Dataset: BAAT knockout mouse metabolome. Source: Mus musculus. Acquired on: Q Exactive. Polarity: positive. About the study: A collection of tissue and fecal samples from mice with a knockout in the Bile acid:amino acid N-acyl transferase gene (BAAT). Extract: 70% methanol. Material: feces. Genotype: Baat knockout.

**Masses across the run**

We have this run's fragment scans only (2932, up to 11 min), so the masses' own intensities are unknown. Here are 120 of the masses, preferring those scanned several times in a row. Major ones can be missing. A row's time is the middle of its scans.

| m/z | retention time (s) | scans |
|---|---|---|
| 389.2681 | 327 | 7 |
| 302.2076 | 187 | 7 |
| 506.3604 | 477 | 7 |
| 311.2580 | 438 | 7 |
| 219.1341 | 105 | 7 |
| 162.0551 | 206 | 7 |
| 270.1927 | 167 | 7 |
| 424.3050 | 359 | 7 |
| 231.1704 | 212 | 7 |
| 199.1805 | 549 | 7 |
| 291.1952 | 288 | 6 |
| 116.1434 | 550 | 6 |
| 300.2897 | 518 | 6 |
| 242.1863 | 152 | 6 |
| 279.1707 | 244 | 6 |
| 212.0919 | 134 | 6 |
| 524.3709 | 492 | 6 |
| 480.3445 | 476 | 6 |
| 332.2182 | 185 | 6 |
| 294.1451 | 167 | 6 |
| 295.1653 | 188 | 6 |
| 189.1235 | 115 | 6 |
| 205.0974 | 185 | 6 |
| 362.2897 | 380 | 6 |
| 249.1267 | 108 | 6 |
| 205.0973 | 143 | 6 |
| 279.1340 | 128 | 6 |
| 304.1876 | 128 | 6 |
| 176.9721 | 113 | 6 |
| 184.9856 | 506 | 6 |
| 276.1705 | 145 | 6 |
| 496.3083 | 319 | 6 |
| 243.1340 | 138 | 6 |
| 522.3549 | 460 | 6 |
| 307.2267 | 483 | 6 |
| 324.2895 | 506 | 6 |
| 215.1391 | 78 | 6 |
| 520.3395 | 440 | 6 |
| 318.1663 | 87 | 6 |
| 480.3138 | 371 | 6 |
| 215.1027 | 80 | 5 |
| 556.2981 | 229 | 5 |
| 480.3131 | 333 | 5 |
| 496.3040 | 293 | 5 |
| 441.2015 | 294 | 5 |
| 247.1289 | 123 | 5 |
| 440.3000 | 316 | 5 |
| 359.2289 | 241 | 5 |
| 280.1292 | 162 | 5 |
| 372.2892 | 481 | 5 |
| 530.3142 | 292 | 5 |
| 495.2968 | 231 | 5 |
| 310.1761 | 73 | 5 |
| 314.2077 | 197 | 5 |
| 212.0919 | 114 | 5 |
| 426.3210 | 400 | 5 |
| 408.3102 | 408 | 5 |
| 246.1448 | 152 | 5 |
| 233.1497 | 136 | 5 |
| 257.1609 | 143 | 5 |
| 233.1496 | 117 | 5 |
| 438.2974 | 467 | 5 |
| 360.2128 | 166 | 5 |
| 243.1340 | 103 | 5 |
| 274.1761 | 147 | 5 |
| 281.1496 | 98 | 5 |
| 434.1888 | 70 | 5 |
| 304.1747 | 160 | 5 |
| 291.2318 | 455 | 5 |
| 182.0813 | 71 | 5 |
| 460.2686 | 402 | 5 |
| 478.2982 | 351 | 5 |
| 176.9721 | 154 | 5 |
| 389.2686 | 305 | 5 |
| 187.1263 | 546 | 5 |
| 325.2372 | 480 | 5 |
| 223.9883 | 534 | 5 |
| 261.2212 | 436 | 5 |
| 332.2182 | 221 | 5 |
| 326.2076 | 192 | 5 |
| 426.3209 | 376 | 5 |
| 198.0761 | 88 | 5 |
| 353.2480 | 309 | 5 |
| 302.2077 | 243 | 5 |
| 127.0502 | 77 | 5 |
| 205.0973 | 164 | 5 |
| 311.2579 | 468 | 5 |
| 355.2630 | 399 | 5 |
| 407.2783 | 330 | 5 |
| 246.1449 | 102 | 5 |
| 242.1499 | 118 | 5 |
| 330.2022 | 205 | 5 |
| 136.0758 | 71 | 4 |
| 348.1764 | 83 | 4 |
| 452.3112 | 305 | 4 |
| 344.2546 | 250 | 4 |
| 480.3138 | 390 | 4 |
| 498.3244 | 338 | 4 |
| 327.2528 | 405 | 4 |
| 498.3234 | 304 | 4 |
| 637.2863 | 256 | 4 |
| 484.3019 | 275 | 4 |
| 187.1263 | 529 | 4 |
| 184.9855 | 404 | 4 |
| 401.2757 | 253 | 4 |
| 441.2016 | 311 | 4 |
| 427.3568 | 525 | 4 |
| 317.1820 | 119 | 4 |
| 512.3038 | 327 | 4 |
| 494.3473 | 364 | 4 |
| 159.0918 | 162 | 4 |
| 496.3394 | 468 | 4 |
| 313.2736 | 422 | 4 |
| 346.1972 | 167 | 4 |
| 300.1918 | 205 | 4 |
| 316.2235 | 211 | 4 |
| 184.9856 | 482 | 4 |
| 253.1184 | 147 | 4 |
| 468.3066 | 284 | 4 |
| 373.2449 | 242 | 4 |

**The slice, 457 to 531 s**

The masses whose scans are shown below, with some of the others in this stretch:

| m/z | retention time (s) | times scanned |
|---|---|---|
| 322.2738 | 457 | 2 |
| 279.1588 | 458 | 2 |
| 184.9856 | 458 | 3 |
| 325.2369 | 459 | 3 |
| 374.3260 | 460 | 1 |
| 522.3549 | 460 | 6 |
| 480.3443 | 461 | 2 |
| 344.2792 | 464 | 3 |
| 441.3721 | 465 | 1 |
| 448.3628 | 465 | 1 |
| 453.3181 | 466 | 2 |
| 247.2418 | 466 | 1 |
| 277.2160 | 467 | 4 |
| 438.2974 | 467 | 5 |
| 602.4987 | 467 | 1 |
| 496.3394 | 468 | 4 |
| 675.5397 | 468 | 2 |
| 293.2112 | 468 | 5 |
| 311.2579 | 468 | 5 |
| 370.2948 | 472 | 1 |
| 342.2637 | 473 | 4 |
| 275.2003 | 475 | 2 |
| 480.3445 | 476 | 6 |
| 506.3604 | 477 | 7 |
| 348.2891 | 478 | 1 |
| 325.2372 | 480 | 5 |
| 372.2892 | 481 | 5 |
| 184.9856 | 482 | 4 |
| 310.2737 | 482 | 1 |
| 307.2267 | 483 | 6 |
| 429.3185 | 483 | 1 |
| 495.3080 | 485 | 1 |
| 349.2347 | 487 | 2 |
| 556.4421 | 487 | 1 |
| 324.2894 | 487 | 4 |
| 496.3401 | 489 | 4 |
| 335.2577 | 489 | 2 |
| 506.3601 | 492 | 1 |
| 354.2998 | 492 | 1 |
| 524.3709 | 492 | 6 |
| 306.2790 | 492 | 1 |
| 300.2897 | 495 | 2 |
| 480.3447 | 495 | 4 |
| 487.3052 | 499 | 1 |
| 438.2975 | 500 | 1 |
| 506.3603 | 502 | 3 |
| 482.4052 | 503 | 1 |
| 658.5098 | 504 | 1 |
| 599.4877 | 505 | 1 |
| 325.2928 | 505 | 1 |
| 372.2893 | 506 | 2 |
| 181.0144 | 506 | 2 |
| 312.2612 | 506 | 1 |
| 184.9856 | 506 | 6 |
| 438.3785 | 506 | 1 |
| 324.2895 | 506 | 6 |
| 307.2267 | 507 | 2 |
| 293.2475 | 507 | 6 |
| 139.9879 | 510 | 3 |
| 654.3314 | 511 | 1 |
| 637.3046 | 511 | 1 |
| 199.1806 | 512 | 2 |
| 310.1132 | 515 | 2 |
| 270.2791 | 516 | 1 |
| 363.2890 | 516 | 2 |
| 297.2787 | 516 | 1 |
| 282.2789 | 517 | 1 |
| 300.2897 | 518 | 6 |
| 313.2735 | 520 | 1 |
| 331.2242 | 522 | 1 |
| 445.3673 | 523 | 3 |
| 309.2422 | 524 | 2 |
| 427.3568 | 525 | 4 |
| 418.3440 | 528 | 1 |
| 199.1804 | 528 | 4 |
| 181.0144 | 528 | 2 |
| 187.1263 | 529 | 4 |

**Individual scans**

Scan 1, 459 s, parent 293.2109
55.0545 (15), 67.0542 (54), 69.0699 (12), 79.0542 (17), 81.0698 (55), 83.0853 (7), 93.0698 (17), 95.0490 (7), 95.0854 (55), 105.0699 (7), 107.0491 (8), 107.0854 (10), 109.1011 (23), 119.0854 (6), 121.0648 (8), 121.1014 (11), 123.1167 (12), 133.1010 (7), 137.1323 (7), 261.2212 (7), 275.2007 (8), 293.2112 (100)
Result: Ion formula C18H29O3+; adduct and structure open. Estimated probability 1.00. Class: Fatty Acyls. Possibly formed in the source.
Peak formulas, by exact mass: 293.2112 C18H29O3+ (precursor); 275.2007 C18H27O2+ (loss of H2O); 137.1323 C10H17+; 133.1010 C10H13+; 123.1167 C9H15+; 121.1014 C9H13+; 121.0648 C8H9O+; 119.0854 C9H11+; 109.1011 C8H13+; 107.0854 C8H11+; 107.0491 C7H7O+; 105.0699 C8H9+; 95.0854 C7H11+; 95.0490 C6H7O+; 93.0698 C7H9+; 83.0853 C6H11+; 81.0698 C6H9+; 79.0542 C6H7+; 69.0699 C5H9+; 67.0542 C5H7+; 55.0545 C4H7+

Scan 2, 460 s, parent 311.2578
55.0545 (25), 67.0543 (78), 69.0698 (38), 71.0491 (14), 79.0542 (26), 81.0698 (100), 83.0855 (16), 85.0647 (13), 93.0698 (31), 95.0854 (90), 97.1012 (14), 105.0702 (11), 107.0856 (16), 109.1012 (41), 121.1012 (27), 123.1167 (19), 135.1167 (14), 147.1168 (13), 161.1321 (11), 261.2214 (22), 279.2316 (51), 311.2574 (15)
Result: Ion formula C19H35O3+; adduct and structure open. Estimated probability 1.00.
Peak formulas, by exact mass: 311.2574 C19H35O3+ (precursor); 279.2316 C18H31O2+ (loss of CH4O); 261.2214 C18H29O+; 161.1321 C12H17+; 147.1168 C11H15+; 135.1167 C10H15+; 123.1167 C9H15+; 121.1012 C9H13+; 109.1012 C8H13+; 107.0856 C8H11+; 105.0702 C8H9+; 97.1012 C7H13+; 95.0854 C7H11+; 93.0698 C7H9+; 85.0647 C5H9O+; 83.0855 C6H11+; 81.0698 C6H9+; 79.0542 C6H7+; 71.0491 C4H7O+; 69.0698 C5H9+; 67.0543 C5H7+; 55.0545 C4H7+

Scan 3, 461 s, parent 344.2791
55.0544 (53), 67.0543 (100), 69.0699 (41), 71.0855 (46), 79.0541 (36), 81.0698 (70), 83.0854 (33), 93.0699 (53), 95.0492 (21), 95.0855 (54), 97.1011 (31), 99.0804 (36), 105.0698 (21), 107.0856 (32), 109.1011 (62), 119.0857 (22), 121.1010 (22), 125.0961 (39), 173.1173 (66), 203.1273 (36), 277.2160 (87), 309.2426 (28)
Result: Ion formula C19H38NO4+; adduct and structure open. Estimated probability 1.00.
Peak formulas, by exact mass: 309.2426 C19H33O3+ (loss of H2O + NH3); 277.2160 C18H29O2+; 203.1273 C10H19O4+; 173.1173 C9H17O3+; 125.0961 C8H13O+; 121.1010 C9H13+; 119.0857 C9H11+; 109.1011 C8H13+; 107.0856 C8H11+; 105.0698 C8H9+; 99.0804 C6H11O+; 97.1011 C7H13+; 95.0855 C7H11+; 95.0492 C6H7O+; 93.0699 C7H9+; 83.0854 C6H11+; 81.0698 C6H9+; 79.0541 C6H7+; 71.0855 C5H11+; 69.0699 C5H9+; 67.0543 C5H7+; 55.0544 C4H7+

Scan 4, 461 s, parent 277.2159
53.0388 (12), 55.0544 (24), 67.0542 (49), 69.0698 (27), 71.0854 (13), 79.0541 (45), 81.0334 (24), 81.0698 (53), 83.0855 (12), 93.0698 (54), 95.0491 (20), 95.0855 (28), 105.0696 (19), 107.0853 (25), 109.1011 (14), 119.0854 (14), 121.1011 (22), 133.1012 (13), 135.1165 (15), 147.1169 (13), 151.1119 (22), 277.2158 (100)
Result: Ion formula C18H29O2+; adduct and structure open. Estimated probability 1.00.
Peak formulas, by exact mass: 277.2158 C18H29O2+ (precursor); 151.1119 C10H15O+; 147.1169 C11H15+; 135.1165 C10H15+; 133.1012 C10H13+; 121.1011 C9H13+; 119.0854 C9H11+; 109.1011 C8H13+; 107.0853 C8H11+; 105.0696 C8H9+; 95.0855 C7H11+; 95.0491 C6H7O+; 93.0698 C7H9+; 83.0855 C6H11+; 81.0698 C6H9+; 81.0334 C5H5O+; 79.0541 C6H7+; 71.0854 C5H11+; 69.0698 C5H9+; 67.0542 C5H7+; 55.0544 C4H7+; 53.0388 C4H5+

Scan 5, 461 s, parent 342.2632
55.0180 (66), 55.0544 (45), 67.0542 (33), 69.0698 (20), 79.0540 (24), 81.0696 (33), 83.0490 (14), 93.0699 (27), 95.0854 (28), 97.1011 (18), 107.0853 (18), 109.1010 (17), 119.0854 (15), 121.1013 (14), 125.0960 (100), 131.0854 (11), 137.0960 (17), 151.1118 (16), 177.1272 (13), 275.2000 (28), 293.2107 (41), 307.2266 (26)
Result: Ion formula C19H36NO4+; adduct and structure open. Estimated probability 1.00.
Peak formulas, by exact mass: 307.2266 C19H31O3+ (loss of H2O + NH3); 293.2107 C18H29O3+; 275.2000 C18H27O2+; 177.1272 C12H17O+; 151.1118 C10H15O+; 137.0960 C9H13O+; 131.0854 C10H11+; 125.0960 C8H13O+; 121.1013 C9H13+; 119.0854 C9H11+; 109.1010 C8H13+; 107.0853 C8H11+; 97.1011 C7H13+; 95.0854 C7H11+; 93.0699 C7H9+; 83.0490 C5H7O+; 81.0696 C6H9+; 79.0540 C6H7+; 69.0698 C5H9+; 67.0542 C5H7+; 55.0544 C4H7+; 55.0180 C3H3O+

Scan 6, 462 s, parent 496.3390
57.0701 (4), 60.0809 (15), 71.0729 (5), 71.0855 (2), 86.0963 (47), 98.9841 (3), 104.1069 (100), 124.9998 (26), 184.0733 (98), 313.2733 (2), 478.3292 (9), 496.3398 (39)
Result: lysophosphatidylcholine; LPC 16:0; C24H50NO7P; [M+H]+. Branching and the place of the chain on the backbone are not determined.
Peak formulas, by exact mass: 496.3398 C24H51NO7P+ (precursor); 478.3292 C24H49NO6P+ (loss of H2O); 184.0733 C5H15NO4P+; 124.9998 C2H6O4P+; 104.1069 C5H14NO+; 86.0963 C5H12N+; 60.0809 C3H10N+

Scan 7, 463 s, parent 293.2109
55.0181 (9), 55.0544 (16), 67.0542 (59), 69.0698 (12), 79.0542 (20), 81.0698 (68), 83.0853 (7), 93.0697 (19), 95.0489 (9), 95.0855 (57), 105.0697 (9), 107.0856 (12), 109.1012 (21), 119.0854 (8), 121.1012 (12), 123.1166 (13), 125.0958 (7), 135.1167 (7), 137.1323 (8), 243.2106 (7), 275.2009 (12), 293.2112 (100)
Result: Ion formula C18H29O3+; adduct and structure open. Possibly formed in the source. Estimated probability 1.00.
Peak formulas, by exact mass: 293.2112 C18H29O3+ (precursor); 275.2009 C18H27O2+ (loss of H2O); 137.1323 C10H17+; 135.1167 C10H15+; 125.0958 C8H13O+; 123.1166 C9H15+; 121.1012 C9H13+; 119.0854 C9H11+; 109.1012 C8H13+; 107.0856 C8H11+; 105.0697 C8H9+; 95.0855 C7H11+; 95.0489 C6H7O+; 93.0697 C7H9+; 83.0853 C6H11+; 81.0698 C6H9+; 79.0542 C6H7+; 69.0698 C5H9+; 67.0542 C5H7+; 55.0544 C4H7+; 55.0181 C3H3O+

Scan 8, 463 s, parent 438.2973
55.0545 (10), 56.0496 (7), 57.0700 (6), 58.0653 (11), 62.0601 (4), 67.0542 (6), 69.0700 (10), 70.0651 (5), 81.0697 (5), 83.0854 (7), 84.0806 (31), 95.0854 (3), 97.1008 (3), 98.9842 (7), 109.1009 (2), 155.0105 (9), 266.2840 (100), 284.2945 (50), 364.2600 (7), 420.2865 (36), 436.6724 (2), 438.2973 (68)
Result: [M+H]+ of C21H44NO6P. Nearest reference: LPE O-16:1; the fit is partial.
Peak formulas, by exact mass: 438.2973 C21H45NO6P+ (precursor); 420.2865 C21H43NO5P+ (loss of H2O); 364.2600 C18H39NO4P+ (loss of C3H6O2); 284.2945 C18H38NO+; 266.2840 C18H36N+; 155.0105 C3H8O5P+; 98.9842 H4O4P+; 97.1008 C7H13+; 95.0854 C7H11+; 84.0806 C5H10N+; 83.0854 C6H11+; 81.0697 C6H9+

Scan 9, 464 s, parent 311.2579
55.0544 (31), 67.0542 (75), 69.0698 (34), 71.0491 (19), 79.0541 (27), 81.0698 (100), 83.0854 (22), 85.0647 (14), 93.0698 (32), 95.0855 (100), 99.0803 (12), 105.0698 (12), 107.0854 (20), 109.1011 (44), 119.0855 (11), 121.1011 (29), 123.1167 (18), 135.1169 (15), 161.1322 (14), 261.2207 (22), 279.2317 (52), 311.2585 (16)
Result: Ion formula C19H35O3+; adduct and structure open. Estimated probability 1.00. Class: Fatty Acyls.
Peak formulas, by exact mass: 311.2585 C19H35O3+ (precursor); 279.2317 C18H31O2+ (loss of CH4O); 261.2207 C18H29O+; 161.1322 C12H17+; 135.1169 C10H15+; 123.1167 C9H15+; 121.1011 C9H13+; 119.0855 C9H11+; 109.1011 C8H13+; 107.0854 C8H11+; 105.0698 C8H9+; 99.0803 C6H11O+; 95.0855 C7H11+; 93.0698 C7H9+; 85.0647 C5H9O+; 83.0854 C6H11+; 81.0698 C6H9+; 79.0541 C6H7+; 71.0491 C4H7O+; 69.0698 C5H9+; 67.0542 C5H7+; 55.0544 C4H7+

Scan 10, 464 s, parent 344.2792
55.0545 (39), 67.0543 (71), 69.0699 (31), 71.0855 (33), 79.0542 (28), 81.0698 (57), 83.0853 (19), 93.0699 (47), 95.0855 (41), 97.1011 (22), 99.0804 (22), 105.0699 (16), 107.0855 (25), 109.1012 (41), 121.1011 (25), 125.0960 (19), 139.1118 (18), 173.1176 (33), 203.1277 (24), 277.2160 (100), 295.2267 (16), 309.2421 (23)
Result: Ion formula C19H38NO4+; adduct and structure open. Estimated probability 1.00. Class: Fatty Acyls.
Peak formulas, by exact mass: 309.2421 C19H33O3+ (loss of H2O + NH3); 295.2267 C18H31O3+; 277.2160 C18H29O2+; 203.1277 C10H19O4+; 173.1176 C9H17O3+; 139.1118 C9H15O+; 125.0960 C8H13O+; 121.1011 C9H13+; 109.1012 C8H13+; 107.0855 C8H11+; 105.0699 C8H9+; 99.0804 C6H11O+; 97.1011 C7H13+; 95.0855 C7H11+; 93.0699 C7H9+; 83.0853 C6H11+; 81.0698 C6H9+; 79.0542 C6H7+; 71.0855 C5H11+; 69.0699 C5H9+; 67.0543 C5H7+; 55.0545 C4H7+

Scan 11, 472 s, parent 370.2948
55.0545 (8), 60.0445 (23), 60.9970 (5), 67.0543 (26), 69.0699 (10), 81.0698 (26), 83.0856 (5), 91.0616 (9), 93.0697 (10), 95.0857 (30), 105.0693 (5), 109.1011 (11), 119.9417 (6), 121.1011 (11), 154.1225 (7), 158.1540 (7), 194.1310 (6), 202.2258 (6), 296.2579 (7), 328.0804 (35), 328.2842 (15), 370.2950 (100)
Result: Ion formula probably C21H40NO4+. Estimated probability 0.57.
Peak formulas, by exact mass: 370.2950 C21H40NO4+ (precursor); 328.2842 C19H38NO3+ (loss of C2H2O); 296.2579 C18H34NO2+ (loss of C3H6O2); 194.1310 C12H18O2+•; 158.1540 C9H20NO+; 154.1225 C9H16NO+; 121.1011 C9H13+; 109.1011 C8H13+; 105.0693 C8H9+; 95.0857 C7H11+; 93.0697 C7H9+; 83.0856 C6H11+; 81.0698 C6H9+; 69.0699 C5H9+; 67.0543 C5H7+; 60.0445 C2H6NO+; 55.0545 C4H7+

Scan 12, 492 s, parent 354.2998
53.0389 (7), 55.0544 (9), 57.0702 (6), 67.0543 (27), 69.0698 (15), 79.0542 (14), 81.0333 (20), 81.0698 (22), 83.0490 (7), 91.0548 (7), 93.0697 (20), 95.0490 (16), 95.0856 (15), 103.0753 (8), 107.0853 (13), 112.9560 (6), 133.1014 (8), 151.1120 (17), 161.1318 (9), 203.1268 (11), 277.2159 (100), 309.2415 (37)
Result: Ion formula C21H40NO3+; adduct and structure open. Estimated probability 0.96.
Peak formulas, by exact mass: 309.2415 C19H33O3+ (loss of C2H7N); 277.2159 C18H29O2+; 161.1318 C12H17+; 151.1120 C10H15O+; 133.1014 C10H13+; 107.0853 C8H11+; 103.0753 C5H11O2+; 95.0856 C7H11+; 95.0490 C6H7O+; 93.0697 C7H9+; 91.0548 C7H7+; 83.0490 C5H7O+; 81.0698 C6H9+; 81.0333 C5H5O+; 79.0542 C6H7+; 69.0698 C5H9+; 67.0543 C5H7+; 57.0702 C4H9+; 55.0544 C4H7+; 53.0389 C4H5+

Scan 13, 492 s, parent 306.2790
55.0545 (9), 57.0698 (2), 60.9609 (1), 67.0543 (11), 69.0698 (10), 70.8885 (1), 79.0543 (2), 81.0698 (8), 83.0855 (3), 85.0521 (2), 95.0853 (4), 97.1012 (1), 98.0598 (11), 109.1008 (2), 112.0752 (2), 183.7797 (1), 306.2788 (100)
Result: Likely formula C20H35NO ([M+H]+, ion C20H36NO+). Estimated probability 0.73.
Peak formulas, by exact mass: 306.2788 C20H36NO+ (precursor); 112.0752 C6H10NO+; 109.1008 C8H13+; 98.0598 C5H8NO+; 97.1012 C7H13+; 95.0853 C7H11+; 83.0855 C6H11+; 81.0698 C6H9+; 79.0543 C6H7+; 69.0698 C5H9+; 67.0543 C5H7+; 57.0698 C4H9+; 55.0545 C4H7+
Candidates for C20H35NO [M+H]+, with the chance of each: 2-[(8Z,11Z)-heptadeca-8,11-dienyl]-4,5-dihydro-1,3-oxazole, CCCCCC=CCC=CCCCCCCCC1=NCCO1 (0.49); not listed (0.51)

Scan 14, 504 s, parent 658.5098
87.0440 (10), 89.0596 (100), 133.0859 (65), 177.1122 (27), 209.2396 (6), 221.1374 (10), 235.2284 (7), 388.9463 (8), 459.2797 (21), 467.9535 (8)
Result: Likely formula C33H68O11 ([M+NH4]+, ion C33H72NO11+). Estimated probability 0.78. Class: Organooxygen compounds.
Peak formulas, by exact mass: 459.2797 C20H43O11+; 221.1374 C10H21O5+; 177.1122 C8H17O4+; 133.0859 C6H13O3+; 89.0596 C4H9O2+; 87.0440 C4H7O2+
Candidates for C33H68O11 [M+NH4]+, with the chance of each: C13-Alcohol-10-ethoxylate, CCCCCCCCCCCCCOCCOCCOCCOCCOCCOCCOCCOCCOCCOCCO (0.23); CCCCCCCCCCCC(C)OCCOCCOCCOCCOCCOCCOCCOCCOCCOCCO (0.20); CC(C)CCCCCCCCCCOCCOCCOCCOCCOCCOCCOCCOCCOCCOCCO (0.05); not listed (0.52)

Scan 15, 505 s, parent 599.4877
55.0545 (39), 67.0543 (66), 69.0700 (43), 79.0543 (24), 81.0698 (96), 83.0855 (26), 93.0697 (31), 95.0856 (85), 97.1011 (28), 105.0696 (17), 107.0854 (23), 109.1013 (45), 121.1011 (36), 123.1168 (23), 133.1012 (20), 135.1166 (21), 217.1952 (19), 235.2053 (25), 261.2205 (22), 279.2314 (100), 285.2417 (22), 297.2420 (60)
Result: Ion formula probably C35H67O7+.
Peak formulas, by exact mass: 297.2420 C18H33O3+; 285.2417 C17H33O3+; 279.2314 C18H31O2+; 261.2205 C18H29O+; 235.2053 C16H27O+; 217.1952 C16H25+; 135.1166 C10H15+; 133.1012 C10H13+; 123.1168 C9H15+; 121.1011 C9H13+; 109.1013 C8H13+; 107.0854 C8H11+; 105.0696 C8H9+; 97.1011 C7H13+; 95.0856 C7H11+; 93.0697 C7H9+; 83.0855 C6H11+; 81.0698 C6H9+; 79.0543 C6H7+; 69.0700 C5H9+; 67.0543 C5H7+; 55.0545 C4H7+

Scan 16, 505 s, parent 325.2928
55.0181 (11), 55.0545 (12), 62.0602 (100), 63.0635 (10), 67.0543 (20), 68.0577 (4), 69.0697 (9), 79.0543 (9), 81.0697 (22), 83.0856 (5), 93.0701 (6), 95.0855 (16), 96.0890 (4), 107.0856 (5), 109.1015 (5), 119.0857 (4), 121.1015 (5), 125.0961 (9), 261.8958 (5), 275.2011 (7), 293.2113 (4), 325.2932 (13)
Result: Likely the lipid NAE 18:2 (C20H37NO2, [M+H]+). The selected precursor is its M+1 isotope peak. Estimated probability 0.88.

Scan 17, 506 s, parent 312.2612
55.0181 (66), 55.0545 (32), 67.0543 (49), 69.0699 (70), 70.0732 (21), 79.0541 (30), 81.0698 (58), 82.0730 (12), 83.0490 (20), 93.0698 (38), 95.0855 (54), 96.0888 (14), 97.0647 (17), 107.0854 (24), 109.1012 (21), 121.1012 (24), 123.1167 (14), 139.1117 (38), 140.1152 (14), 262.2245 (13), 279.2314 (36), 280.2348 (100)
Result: Ion formula C19H35O3+; adduct and structure open. The selected precursor is its M+1 isotope peak. Estimated probability 0.91.

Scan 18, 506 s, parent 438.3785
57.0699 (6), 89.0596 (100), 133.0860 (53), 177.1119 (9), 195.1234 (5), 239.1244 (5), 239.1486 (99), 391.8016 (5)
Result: Likely formula C23H48O6 ([M+NH4]+, ion C23H52NO6+). Estimated probability 0.89.
Peak formulas, by exact mass: 239.1486 C10H23O6+; 195.1234 C8H19O5+; 57.0699 C4H9+
Candidates for C23H48O6 [M+NH4]+, with the chance of each: 2-[2-[2-[2-(2-tridecoxyethoxy)ethoxy]ethoxy]ethoxy]ethanol, CCCCCCCCCCCCCOCCOCCOCCOCCOCCO (0.13); CCCCCCCCCCCC(C)OCCOCCOCCOCCOCCO (in silico) (0.08); CCCCCCCC(CCCCC)OCCOCCOCCOCCOCCO (0.03); not listed (0.76)

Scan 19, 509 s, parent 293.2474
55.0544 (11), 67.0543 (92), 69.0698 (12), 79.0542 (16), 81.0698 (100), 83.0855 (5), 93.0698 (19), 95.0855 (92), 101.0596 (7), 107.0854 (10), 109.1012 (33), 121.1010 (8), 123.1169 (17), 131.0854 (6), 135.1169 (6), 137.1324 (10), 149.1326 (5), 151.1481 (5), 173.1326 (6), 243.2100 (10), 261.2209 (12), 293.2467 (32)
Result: Tentatively the lipid FA 18:3 methyl ester (C19H32O2, [M+H]+). Estimated probability 0.59.
Peak formulas, by exact mass: 293.2467 C19H33O2+ (precursor); 261.2209 C18H29O+ (loss of CH4O); 243.2100 C18H27+; 151.1481 C11H19+; 149.1326 C11H17+; 137.1324 C10H17+; 135.1169 C10H15+; 131.0854 C10H11+; 123.1169 C9H15+; 121.1010 C9H13+; 109.1012 C8H13+; 107.0854 C8H11+; 101.0596 C5H9O2+; 95.0855 C7H11+; 93.0698 C7H9+; 83.0855 C6H11+; 81.0698 C6H9+; 79.0542 C6H7+; 69.0698 C5H9+; 67.0543 C5H7+; 55.0544 C4H7+

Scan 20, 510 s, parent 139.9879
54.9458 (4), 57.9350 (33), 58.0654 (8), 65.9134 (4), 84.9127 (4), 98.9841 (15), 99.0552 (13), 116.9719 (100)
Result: Reads as inorganic or metal-containing ion. This scan alone may not settle the call. Estimated probability 0.78.

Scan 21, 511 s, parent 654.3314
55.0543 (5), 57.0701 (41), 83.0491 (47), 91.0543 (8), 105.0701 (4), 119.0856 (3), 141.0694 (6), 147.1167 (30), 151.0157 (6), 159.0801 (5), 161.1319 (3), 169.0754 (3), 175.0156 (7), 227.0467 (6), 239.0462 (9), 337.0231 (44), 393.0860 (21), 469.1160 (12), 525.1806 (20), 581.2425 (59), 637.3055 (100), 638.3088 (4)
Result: [M+NH4]+ of C33H50O8P2; best candidate, uncertain: CC(C)(C)c1ccc(OP2(=O)OCC3(CO2)COP(=O)(Oc2ccc(C(C)(C)C)cc2C(C)(C)C)OC3)c(C(C)(C)C)c1. Estimated probability 0.51.
Peak formulas, by exact mass: 637.3055 C33H51O8P2+ (loss of NH3); 581.2425 C29H43O8P2+ (loss of C4H11N); 525.1806 C25H35O8P2+; 469.1160 C21H27O8P2+; 393.0860 C15H23O8P2+; 337.0231 C11H15O8P2+; 239.0462 C11H12O4P+; 227.0467 C10H12O4P+; 175.0156 C6H8O4P+; 159.0801 C11H11O+; 151.0157 C4H8O4P+; 147.1167 C11H15+; 141.0694 C11H9+; 105.0701 C8H9+; 91.0543 C7H7+; 83.0491 C5H7O+; 57.0701 C4H9+; 55.0543 C4H7+
Candidates for C33H50O8P2 [M+NH4]+, with the chance of each: CC(C)(C)c1ccc(OP2(=O)OCC3(CO2)COP(=O)(Oc2ccc(C(C)(C)C)cc2C(C)(C)C)OC3)c(C(C)(C)C)c1 (0.51); not listed (0.49)

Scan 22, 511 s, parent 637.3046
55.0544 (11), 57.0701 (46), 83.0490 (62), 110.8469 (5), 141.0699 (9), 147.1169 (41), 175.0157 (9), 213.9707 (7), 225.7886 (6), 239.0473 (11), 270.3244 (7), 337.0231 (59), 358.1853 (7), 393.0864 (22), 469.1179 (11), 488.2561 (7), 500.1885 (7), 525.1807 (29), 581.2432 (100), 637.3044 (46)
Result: Comes out with scan 21, and the two masses fit one molecule, C33H50O8P2, as [M+NH4]+ there and [M+H]+ here. The ion is then C33H51O8P2+.
Peak formulas, by exact mass: 637.3044 C33H51O8P2+ (precursor); 581.2432 C29H43O8P2+ (loss of C4H8); 525.1807 C25H35O8P2+; 469.1179 C21H27O8P2+; 393.0864 C15H23O8P2+; 337.0231 C11H15O8P2+; 239.0473 C11H12O4P+; 175.0157 C6H8O4P+; 147.1169 C11H15+; 141.0699 C11H9+; 83.0490 C5H7O+; 57.0701 C4H9+; 55.0544 C4H7+
Candidates for C33H50O8P2 [M+H]+, with the chance of each: CC(C)(C)c1ccc(OP2(=O)OCC3(CO2)COP(=O)(Oc2ccc(C(C)(C)C)cc2C(C)(C)C)OC3)c(C(C)(C)C)c1 (0.49); not listed (0.51)

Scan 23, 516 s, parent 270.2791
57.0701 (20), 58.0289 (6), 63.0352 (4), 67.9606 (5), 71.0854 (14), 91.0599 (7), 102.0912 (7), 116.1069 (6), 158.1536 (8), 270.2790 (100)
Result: Likely formula C17H35NO ([M+H]+, ion C17H36NO+). Estimated probability 0.88.
Peak formulas, by exact mass: 270.2790 C17H36NO+ (precursor); 158.1536 C9H20NO+; 116.1069 C6H14NO+; 102.0912 C5H12NO+; 71.0854 C5H11+; 58.0289 C2H4NO+; 57.0701 C4H9+
Candidates for C17H35NO [M+H]+, with the chance of each: N,N-bis(2-ethylhexyl)formamide, CCCCC(CC)CN(C=O)CC(CC)CCCC (0.27); N,N-dioctylformamide, CCCCCCCCN(C=O)CCCCCCCC (0.06); N-octylnonanamide, CCCCCCCCNC(=O)CCCCCCCC (0.04); not listed (0.63)

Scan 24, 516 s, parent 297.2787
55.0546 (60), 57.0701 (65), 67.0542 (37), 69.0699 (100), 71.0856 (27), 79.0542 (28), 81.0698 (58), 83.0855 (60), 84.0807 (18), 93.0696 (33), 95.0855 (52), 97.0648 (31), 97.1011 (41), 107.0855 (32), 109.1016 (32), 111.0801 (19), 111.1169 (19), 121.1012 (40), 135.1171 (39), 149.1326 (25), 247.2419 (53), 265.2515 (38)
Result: Ion C19H37O2+; neutral C19H36O2, RDBE 2; structure open.
Peak formulas, by exact mass: 265.2515 C18H33O+ (loss of CH4O); 247.2419 C18H31+; 149.1326 C11H17+; 135.1171 C10H15+; 121.1012 C9H13+; 111.1169 C8H15+; 111.0801 C7H11O+; 109.1016 C8H13+; 107.0855 C8H11+; 97.1011 C7H13+; 97.0648 C6H9O+; 95.0855 C7H11+; 93.0696 C7H9+; 83.0855 C6H11+; 81.0698 C6H9+; 79.0542 C6H7+; 71.0856 C5H11+; 69.0699 C5H9+; 67.0542 C5H7+; 57.0701 C4H9+; 55.0546 C4H7+

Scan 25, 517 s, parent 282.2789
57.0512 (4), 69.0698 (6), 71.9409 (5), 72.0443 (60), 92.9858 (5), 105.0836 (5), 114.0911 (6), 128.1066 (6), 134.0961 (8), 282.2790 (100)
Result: Ion formula C18H36NO+; adduct and structure open. Estimated probability 1.00.
Peak formulas, by exact mass: 282.2790 C18H36NO+ (precursor); 128.1066 C7H14NO+; 114.0911 C6H12NO+; 72.0443 C3H6NO+; 69.0698 C5H9+

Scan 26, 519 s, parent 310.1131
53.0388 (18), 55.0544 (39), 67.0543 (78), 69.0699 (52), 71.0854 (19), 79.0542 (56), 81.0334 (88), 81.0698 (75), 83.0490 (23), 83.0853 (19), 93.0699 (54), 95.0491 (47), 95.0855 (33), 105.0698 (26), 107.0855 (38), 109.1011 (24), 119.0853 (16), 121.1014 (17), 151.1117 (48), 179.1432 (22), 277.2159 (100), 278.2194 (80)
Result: Ion formula C11H20NO9+; adduct and structure open. This scan alone may not settle the call. Estimated probability 0.97.
Peak formulas, by exact mass: 151.1117 C10H15O+; 121.1014 C9H13+; 119.0853 C9H11+; 109.1011 C8H13+; 107.0855 C8H11+; 105.0698 C8H9+; 95.0855 C7H11+; 95.0491 C6H7O+; 93.0699 C7H9+; 83.0853 C6H11+; 83.0490 C5H7O+; 81.0698 C6H9+; 81.0334 C5H5O+; 79.0542 C6H7+; 71.0854 C5H11+; 69.0699 C5H9+; 67.0543 C5H7+; 55.0544 C4H7+; 53.0388 C4H5+

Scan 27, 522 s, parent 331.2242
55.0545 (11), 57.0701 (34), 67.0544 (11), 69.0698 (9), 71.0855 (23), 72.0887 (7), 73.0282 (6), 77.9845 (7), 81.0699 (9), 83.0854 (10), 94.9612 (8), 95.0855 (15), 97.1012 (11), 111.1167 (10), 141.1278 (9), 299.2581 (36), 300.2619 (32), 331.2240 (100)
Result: Ion formula C19H32NaO3+; adduct and structure open. Estimated probability 0.98. Class: Fatty Acyls. Another ion of the same compound would help confirm this.
Peak formulas, by exact mass: 331.2240 C19H32NaO3+ (precursor); 141.1278 C9H17O+; 111.1167 C8H15+; 97.1012 C7H13+; 95.0855 C7H11+; 83.0854 C6H11+; 81.0699 C6H9+; 73.0282 C3H5O2+; 71.0855 C5H11+; 69.0698 C5H9+; 67.0544 C5H7+; 57.0701 C4H9+; 55.0545 C4H7+

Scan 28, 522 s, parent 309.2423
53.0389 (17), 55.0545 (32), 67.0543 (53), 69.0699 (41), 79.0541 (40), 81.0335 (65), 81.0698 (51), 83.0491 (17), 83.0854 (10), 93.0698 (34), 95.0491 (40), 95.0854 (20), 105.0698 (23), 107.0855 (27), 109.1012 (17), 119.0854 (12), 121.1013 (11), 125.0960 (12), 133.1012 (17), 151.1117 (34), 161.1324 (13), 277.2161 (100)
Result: Tentatively the lipid FA 18:3;O methyl ester (C19H32O3, [M+H]+). Estimated probability 0.63.
Peak formulas, by exact mass: 277.2161 C18H29O2+ (loss of CH4O); 161.1324 C12H17+; 151.1117 C10H15O+; 133.1012 C10H13+; 125.0960 C8H13O+; 121.1013 C9H13+; 119.0854 C9H11+; 109.1012 C8H13+; 107.0855 C8H11+; 105.0698 C8H9+; 95.0854 C7H11+; 95.0491 C6H7O+; 93.0698 C7H9+; 83.0854 C6H11+; 83.0491 C5H7O+; 81.0698 C6H9+; 81.0335 C5H5O+; 79.0541 C6H7+; 69.0699 C5H9+; 67.0543 C5H7+; 55.0545 C4H7+; 53.0389 C4H5+

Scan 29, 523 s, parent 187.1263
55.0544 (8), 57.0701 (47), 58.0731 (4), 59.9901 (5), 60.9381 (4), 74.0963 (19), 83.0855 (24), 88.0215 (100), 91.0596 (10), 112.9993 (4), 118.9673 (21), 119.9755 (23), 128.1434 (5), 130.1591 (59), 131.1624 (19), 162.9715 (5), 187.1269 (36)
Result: [M+H]+ of C9H18N2S; best candidate, uncertain: 3-cyclohexyl-1,1-dimethylthiourea, CN(C)C(=S)NC1CCCCC1. This scan alone may not settle the call. Estimated probability 0.69.
Peak formulas, by exact mass: 187.1269 C9H19N2S+ (precursor); 128.1434 C8H18N+ (loss of CHNS); 88.0215 C3H6NS+ (loss of C6H13N); 83.0855 C6H11+; 74.0963 C4H12N+; 59.9901 CH2NS+; 57.0701 C4H9+; 55.0544 C4H7+
Candidates for C9H18N2S [M+H]+, with the chance of each: 3-cyclohexyl-1,1-dimethylthiourea, CN(C)C(=S)NC1CCCCC1 (0.69); not listed (0.31)

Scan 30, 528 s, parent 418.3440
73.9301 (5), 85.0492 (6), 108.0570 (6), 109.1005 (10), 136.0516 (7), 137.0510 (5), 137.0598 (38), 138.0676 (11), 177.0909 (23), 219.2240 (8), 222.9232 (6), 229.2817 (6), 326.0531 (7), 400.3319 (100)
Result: By mass alone: 137.0598 C8H9O2+. Ranked ion formulas (unconfirmed): C25H44N3O2+ 0.10. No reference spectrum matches.

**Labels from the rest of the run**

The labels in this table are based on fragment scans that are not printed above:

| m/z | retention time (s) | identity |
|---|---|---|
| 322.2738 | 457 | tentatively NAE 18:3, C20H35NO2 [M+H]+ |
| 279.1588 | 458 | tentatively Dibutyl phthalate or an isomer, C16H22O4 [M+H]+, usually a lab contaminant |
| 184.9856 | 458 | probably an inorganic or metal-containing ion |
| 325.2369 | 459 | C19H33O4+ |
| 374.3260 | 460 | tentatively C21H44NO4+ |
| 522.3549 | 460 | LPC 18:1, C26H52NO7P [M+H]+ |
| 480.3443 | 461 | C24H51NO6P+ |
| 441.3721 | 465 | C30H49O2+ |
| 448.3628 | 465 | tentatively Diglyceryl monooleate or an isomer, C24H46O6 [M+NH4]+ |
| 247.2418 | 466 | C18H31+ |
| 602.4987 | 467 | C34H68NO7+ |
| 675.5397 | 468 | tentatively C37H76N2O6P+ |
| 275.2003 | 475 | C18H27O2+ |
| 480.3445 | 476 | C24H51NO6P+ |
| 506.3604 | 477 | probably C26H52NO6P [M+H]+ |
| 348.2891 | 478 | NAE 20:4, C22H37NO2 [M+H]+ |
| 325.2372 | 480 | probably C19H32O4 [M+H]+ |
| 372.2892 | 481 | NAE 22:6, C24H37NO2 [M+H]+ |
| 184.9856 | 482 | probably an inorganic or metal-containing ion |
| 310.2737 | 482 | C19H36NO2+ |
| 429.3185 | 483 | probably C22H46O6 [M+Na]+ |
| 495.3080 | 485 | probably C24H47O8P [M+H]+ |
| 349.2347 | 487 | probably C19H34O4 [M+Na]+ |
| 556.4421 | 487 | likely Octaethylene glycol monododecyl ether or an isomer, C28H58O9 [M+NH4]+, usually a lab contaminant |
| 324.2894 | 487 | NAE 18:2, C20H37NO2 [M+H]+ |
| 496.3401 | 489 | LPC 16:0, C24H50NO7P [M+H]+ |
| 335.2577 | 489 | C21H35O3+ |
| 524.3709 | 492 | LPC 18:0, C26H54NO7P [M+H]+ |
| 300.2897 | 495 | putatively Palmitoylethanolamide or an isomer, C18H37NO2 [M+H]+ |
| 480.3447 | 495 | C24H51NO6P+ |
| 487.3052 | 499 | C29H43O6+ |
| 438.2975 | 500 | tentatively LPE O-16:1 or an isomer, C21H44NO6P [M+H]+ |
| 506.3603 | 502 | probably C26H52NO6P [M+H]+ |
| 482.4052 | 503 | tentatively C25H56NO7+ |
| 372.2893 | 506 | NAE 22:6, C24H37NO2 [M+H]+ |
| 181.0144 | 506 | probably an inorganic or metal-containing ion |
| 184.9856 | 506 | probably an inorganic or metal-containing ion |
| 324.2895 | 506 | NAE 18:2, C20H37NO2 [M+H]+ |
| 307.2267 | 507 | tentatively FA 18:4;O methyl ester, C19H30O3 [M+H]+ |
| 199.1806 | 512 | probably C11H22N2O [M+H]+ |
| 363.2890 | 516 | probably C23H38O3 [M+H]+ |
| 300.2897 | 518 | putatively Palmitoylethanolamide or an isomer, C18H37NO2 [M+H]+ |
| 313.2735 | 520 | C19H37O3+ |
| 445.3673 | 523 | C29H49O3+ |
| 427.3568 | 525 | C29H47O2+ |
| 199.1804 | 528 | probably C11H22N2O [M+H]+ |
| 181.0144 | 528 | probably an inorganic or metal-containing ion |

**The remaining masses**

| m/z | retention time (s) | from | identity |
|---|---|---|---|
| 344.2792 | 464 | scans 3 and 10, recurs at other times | C19H38NO4+ (perhaps background, or a peak's tail) |
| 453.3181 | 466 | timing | probably [M+Na]+ of the molecule that gives 448.3628 (tentatively Diglyceryl monooleate or an isomer) |
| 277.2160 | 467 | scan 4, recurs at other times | C18H29O2+ (perhaps background, or a peak's tail) |
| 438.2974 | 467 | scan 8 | tentatively LPE O-16:1 or an isomer, C21H44NO6P [M+H]+ |
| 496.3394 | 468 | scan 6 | LPC 16:0, C24H50NO7P [M+H]+ |
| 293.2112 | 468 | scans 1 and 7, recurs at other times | C18H29O3+ (perhaps background, or a peak's tail) |
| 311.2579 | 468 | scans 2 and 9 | C19H35O3+ |
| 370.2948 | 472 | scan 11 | tentatively C21H40NO4+ |
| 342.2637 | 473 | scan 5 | C19H36NO4+ |
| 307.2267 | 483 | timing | probably [M+H-H2O]+ of the molecule that gives 325.2372 (C19H32O4) |
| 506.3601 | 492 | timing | probably [M+H-H2O]+ of the molecule that gives 524.3709 (LPC 18:0) |
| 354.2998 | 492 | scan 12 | C21H40NO3+ |
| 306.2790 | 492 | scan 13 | probably C20H35NO [M+H]+ |
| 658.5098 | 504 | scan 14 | probably C33H68O11 [M+NH4]+ |
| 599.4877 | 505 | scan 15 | tentatively C35H67O7+ |
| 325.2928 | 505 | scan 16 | perhaps an isotope peak of C20H38NO2+ |
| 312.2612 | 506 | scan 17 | perhaps an isotope peak of C19H35O3+ |
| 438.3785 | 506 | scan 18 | probably C23H48O6 [M+NH4]+ |
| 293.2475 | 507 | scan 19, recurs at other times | tentatively FA 18:3 methyl ester, C19H32O2 [M+H]+ (perhaps background, or a peak's tail) |
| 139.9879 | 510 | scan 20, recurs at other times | probably an inorganic or metal-containing ion (perhaps background, or a peak's tail) |
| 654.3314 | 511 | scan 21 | tentatively CC(C)(C)c1ccc(OP2(=O)OCC3(CO2)COP(=O)(Oc2ccc(C(C)(C)C)cc2C(C)(C)C)OC3)c(C(C)(C)C)c1, C33H50O8P2 [M+NH4]+, usually a lab contaminant |
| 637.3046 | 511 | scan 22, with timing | probably [M+H]+ of the molecule that gives 654.3314 (C33H50O8P2), usually a lab contaminant |
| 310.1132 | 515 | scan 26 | probably C11H20NO9+ |
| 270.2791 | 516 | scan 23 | probably C17H35NO [M+H]+ |
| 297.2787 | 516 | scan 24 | C19H37O2+ |
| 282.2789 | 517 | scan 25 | C18H36NO+ |
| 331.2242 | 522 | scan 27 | probably C19H32NaO3+ |
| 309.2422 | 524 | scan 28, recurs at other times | tentatively FA 18:3;O methyl ester, C19H32O3 [M+H]+ (perhaps background, or a peak's tail) |
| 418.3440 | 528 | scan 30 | not assigned |
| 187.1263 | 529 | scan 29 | tentatively 3-cyclohexyl-1,1-dimethylthiourea, C9H18N2S [M+H]+ |

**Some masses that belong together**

- At 465 s, 2 masses probably come from one molecule, tentatively Diglyceryl monooleate or an isomer (C24H46O6): 448.3628 [M+NH4]+ and 453.3181 [M+Na]+.
- At 480 s, 2 masses probably come from one molecule, C19H32O4: 325.2372 [M+H]+ and 307.2267 [M+H-H2O]+.
- At 492 s, 2 masses probably come from one molecule, LPC 18:0 (C26H54NO7P): 524.3709 [M+H]+ and 506.3601 [M+H-H2O]+.
- At 511 s, 2 masses probably come from one molecule, tentatively CC(C)(C)c1ccc(OP2(=O)OCC3(CO2)COP(=O)(Oc2ccc(C(C)(C)C)cc2C(C)(C)C)OC3)c(C(C)(C)C)c1 (C33H50O8P2), usually a lab contaminant: 654.3314 [M+NH4]+ and 637.3046 [M+H]+.